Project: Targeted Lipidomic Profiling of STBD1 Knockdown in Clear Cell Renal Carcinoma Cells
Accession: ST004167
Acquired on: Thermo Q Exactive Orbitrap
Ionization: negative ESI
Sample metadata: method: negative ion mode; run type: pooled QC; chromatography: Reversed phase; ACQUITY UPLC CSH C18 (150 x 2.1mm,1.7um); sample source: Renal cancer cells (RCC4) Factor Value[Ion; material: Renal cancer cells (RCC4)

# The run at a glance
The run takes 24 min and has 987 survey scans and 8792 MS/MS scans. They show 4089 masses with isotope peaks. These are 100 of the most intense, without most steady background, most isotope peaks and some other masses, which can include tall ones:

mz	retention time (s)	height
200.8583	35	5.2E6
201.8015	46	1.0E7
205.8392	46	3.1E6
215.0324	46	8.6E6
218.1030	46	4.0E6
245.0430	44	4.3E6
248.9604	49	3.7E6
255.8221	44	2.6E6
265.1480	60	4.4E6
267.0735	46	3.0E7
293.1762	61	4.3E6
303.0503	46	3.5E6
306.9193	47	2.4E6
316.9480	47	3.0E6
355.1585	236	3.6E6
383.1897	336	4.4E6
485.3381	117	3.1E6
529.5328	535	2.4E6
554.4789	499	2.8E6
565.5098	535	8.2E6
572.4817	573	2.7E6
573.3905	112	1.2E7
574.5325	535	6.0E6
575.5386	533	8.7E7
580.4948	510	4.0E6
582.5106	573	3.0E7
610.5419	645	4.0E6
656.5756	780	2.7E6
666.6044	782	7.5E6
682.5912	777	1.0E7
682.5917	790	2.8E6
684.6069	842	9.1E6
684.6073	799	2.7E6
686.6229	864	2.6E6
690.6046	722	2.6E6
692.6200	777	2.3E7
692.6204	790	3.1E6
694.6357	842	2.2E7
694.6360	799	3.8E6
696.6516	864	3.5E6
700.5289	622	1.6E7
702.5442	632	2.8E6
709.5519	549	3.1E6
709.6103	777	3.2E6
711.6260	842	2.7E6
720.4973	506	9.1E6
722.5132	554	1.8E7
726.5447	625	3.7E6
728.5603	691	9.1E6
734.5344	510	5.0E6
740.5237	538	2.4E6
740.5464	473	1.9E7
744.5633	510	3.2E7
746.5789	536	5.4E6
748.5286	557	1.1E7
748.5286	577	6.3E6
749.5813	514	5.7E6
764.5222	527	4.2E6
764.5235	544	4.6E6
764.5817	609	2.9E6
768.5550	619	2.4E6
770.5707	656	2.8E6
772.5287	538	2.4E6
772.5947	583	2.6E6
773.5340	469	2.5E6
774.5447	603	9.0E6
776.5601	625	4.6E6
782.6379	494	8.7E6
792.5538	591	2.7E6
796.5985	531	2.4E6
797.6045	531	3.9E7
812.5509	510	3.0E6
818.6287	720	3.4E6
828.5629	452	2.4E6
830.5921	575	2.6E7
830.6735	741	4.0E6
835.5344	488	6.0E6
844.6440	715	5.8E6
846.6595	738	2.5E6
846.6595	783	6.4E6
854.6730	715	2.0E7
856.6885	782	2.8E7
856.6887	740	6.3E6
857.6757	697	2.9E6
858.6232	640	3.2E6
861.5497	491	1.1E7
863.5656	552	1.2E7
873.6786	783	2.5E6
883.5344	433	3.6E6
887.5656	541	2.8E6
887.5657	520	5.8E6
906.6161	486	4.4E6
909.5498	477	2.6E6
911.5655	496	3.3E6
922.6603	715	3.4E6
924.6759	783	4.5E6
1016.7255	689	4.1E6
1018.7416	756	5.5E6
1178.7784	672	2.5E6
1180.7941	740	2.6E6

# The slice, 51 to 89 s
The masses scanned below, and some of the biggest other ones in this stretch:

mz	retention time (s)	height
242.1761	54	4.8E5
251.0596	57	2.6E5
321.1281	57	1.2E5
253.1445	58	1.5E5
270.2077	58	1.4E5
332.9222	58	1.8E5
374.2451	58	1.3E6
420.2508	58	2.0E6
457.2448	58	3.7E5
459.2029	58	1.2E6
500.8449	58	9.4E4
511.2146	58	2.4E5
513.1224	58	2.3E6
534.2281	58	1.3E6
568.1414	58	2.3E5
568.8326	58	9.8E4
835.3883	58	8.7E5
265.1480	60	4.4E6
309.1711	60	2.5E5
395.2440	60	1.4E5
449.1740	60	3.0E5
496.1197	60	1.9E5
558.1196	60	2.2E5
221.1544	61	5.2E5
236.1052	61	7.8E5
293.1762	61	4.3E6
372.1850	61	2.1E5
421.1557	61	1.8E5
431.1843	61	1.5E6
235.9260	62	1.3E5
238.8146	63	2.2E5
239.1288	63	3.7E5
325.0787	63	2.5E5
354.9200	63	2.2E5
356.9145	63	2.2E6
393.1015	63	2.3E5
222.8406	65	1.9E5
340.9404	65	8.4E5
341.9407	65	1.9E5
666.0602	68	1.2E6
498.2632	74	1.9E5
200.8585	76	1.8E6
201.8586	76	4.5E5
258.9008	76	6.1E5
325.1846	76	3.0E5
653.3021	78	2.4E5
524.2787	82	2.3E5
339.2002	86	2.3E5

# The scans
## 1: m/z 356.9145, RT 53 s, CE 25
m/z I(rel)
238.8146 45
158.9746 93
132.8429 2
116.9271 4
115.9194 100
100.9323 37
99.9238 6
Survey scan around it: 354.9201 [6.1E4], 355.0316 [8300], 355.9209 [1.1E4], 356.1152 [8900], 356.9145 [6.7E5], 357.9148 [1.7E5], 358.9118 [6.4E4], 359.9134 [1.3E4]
Reads as inorganic or metal-containing ion. Estimated probability 0.80.

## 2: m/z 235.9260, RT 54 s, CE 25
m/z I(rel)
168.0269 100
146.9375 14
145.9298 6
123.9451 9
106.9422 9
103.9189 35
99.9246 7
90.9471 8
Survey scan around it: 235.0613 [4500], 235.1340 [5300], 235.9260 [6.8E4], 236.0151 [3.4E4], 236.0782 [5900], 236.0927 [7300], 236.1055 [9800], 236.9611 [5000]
Reads as inorganic or metal-containing ion. Estimated probability 0.80.

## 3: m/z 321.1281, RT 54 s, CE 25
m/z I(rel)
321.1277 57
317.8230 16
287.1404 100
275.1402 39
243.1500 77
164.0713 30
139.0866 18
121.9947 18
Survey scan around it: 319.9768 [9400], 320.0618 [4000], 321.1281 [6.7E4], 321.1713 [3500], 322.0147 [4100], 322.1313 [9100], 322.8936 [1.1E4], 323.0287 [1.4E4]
Formula only (level 4): C16H22N2O3S, [M-H]-.
Peak formulas, by exact mass: 164.0713 C9H10NO2- (loss of C7H11NOS) | 243.1500 C15H19N2O- (loss of CH2O2S) | 275.1402 C15H19N2O3- (loss of CH2S) | 287.1404 C16H19N2O3- (loss of H2S) | 321.1277 C16H21N2O3S- precursor

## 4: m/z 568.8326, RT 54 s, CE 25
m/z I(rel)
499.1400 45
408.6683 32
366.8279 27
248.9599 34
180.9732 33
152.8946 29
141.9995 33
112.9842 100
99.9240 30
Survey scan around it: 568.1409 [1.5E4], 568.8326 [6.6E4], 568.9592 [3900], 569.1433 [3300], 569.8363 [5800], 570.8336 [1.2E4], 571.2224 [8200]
Reads as inorganic or metal-containing ion. Estimated probability 0.65.

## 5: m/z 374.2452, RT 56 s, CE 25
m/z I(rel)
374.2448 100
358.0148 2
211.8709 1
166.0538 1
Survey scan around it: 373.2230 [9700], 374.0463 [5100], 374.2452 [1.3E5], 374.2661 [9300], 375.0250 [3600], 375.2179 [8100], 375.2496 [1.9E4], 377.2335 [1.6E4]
Ion formula probably C21H32N3O3-. This ion alone may not settle the call.

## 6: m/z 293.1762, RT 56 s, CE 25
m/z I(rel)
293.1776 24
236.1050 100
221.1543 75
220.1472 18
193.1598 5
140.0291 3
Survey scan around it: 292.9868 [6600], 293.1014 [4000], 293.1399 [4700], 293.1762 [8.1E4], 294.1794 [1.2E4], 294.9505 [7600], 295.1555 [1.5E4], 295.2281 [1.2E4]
Composition C17H25O4-; not identified further. Estimated probability 1.00.
Peak formulas, by exact mass: 193.1598 C13H21O- (loss of C4H4O3) | 220.1472 C14H20O2-• | 221.1543 C14H21O2- (loss of C3H4O2) | 236.1050 C13H16O4-• | 293.1776 C17H25O4- precursor

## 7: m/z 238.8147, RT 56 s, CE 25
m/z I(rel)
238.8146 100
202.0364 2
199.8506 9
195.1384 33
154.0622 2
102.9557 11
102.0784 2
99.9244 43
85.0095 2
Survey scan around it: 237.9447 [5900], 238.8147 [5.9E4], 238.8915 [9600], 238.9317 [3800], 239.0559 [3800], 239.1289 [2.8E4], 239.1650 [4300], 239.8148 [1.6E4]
Reads as inorganic or metal-containing ion. This scan alone may not settle the call. Estimated probability 0.78.

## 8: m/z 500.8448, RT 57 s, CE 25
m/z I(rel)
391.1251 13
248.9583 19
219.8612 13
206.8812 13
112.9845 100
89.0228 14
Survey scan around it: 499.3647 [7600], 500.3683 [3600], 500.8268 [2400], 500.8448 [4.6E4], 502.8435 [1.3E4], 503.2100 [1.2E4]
Reads as inorganic or metal-containing ion. Estimated probability 0.65.

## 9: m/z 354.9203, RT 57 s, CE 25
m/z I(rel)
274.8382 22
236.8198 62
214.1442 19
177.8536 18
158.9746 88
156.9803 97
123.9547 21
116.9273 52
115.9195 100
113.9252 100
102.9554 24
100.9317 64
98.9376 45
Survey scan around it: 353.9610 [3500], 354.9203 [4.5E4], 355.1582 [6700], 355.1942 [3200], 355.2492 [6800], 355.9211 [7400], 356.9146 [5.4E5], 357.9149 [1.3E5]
Reads as inorganic or metal-containing ion. Estimated probability 0.80.

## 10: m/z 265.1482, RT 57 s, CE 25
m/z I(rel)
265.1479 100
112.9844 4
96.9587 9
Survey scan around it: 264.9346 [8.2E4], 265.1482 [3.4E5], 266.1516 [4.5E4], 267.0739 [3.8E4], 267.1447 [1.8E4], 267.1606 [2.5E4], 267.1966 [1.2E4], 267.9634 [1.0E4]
Composition C12H25O4S-; not identified further. This scan alone may not settle the call.

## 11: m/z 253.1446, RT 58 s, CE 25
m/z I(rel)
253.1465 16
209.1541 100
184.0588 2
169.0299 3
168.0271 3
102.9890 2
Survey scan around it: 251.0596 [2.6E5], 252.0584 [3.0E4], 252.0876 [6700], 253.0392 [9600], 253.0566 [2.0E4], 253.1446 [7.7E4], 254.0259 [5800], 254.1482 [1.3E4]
Composition C14H21O4-; not identified further. Estimated probability 0.95.
Peak formulas, by exact mass: 209.1541 C13H21O2- (loss of CO2) | 253.1465 C14H21O4- precursor

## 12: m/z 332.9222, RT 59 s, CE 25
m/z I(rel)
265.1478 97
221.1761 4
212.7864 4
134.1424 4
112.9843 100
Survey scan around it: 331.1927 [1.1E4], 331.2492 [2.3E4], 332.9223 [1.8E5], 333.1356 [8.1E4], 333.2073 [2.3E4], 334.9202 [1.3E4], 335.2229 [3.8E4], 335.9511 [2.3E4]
Reads as inorganic or metal-containing ion. This scan alone may not settle the call. Estimated probability 0.78.

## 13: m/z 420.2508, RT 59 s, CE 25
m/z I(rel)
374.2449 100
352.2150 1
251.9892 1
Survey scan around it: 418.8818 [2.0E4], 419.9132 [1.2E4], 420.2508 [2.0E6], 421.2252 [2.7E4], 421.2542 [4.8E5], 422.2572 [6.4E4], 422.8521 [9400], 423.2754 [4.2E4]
Ion formula probably C22H34N3O5-. Estimated probability 0.86.
Peak formulas, by exact mass: 374.2449 C21H32N3O3- (loss of CH2O2)

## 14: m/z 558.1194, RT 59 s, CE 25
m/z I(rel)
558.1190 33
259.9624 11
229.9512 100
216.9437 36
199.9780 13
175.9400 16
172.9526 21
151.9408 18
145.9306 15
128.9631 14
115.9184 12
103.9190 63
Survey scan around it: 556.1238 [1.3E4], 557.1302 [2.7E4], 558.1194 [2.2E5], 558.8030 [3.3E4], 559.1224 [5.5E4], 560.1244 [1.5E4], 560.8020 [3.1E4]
Reads as inorganic or metal-containing ion. Estimated probability 0.80.

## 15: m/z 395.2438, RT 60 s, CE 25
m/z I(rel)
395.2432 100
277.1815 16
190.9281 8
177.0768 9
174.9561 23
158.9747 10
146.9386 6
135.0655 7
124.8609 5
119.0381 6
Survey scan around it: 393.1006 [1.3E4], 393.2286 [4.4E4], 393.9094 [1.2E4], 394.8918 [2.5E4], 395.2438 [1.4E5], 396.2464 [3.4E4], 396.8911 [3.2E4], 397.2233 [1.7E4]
Composition C22H35O6-; not identified further.

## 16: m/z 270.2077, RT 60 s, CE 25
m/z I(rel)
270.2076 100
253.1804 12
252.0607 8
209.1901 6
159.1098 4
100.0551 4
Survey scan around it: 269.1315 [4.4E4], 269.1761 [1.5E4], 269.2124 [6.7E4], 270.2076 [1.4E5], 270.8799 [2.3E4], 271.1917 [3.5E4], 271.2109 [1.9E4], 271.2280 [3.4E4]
Composition C15H28NO3-; not identified further. Estimated probability 0.96.
Peak formulas, by exact mass: 209.1901 C14H25O- (loss of CH3NO2) | 253.1804 C15H25O3- (loss of NH3) | 270.2076 C15H28NO3- precursor

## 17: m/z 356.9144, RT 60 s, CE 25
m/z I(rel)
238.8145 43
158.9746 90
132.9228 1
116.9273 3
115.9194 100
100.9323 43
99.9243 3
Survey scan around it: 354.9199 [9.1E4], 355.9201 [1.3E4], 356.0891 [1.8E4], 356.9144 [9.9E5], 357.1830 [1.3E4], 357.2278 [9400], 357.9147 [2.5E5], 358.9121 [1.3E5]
Reads as inorganic or metal-containing ion. Estimated probability 0.80.

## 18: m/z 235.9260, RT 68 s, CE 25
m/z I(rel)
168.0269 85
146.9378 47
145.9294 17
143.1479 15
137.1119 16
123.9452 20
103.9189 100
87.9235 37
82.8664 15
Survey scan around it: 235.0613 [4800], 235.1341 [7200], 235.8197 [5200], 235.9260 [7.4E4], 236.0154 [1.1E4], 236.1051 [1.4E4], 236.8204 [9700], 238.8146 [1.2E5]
Reads as inorganic or metal-containing ion. Estimated probability 0.80.

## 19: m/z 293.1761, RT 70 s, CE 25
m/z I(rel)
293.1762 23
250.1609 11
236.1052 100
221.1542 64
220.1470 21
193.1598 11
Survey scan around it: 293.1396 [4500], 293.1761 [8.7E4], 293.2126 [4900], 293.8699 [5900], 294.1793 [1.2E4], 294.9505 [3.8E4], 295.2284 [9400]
Composition C17H25O4-; not identified further. Estimated probability 1.00.
Peak formulas, by exact mass: 193.1598 C13H21O- (loss of C4H4O3) | 220.1470 C14H20O2-• | 221.1542 C14H21O2- (loss of C3H4O2) | 236.1052 C13H16O4-• | 293.1762 C17H25O4- precursor

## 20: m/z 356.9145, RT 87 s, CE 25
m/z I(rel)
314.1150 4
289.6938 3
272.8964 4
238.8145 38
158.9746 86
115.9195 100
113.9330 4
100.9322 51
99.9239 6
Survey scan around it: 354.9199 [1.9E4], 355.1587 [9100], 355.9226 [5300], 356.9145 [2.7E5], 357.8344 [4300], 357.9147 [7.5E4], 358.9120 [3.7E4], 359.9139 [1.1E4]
Reads as inorganic or metal-containing ion. Estimated probability 0.80.

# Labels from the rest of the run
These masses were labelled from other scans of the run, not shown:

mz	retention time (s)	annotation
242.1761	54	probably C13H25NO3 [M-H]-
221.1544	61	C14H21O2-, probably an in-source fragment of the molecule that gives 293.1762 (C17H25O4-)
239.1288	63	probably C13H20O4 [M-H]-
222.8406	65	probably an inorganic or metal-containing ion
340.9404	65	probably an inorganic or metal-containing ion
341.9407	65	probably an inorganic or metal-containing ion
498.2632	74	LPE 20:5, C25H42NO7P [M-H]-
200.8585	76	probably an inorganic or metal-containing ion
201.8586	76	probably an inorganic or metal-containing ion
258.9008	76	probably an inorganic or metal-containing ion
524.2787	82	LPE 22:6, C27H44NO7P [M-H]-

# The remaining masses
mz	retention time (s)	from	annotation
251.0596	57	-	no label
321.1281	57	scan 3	probably C16H22N2O3S [M-H]-
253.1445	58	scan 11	C14H21O4-
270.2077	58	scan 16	C15H28NO3-
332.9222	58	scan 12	probably an inorganic or metal-containing ion
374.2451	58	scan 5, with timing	C21H32N3O3-, probably an in-source fragment of the molecule that gives 420.2508 (tentatively C22H34N3O5-)
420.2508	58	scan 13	tentatively C22H34N3O5-
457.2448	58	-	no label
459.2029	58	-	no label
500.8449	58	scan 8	probably an inorganic or metal-containing ion
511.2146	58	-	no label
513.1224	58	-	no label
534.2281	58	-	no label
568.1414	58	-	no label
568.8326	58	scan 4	probably an inorganic or metal-containing ion
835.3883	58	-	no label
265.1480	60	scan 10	probably C12H25O4S-
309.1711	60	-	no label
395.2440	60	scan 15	probably C22H35O6-
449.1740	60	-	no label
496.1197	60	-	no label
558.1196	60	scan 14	probably an inorganic or metal-containing ion
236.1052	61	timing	probably an in-source fragment of the molecule that gives 293.1762 (C17H25O4-)
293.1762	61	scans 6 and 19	C17H25O4-
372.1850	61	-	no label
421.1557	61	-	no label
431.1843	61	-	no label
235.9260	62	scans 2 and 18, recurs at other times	probably an inorganic or metal-containing ion (perhaps background, or a peak's tail)
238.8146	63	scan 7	probably an inorganic or metal-containing ion
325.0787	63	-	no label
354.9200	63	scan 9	probably an inorganic or metal-containing ion
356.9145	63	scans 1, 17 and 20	probably an inorganic or metal-containing ion
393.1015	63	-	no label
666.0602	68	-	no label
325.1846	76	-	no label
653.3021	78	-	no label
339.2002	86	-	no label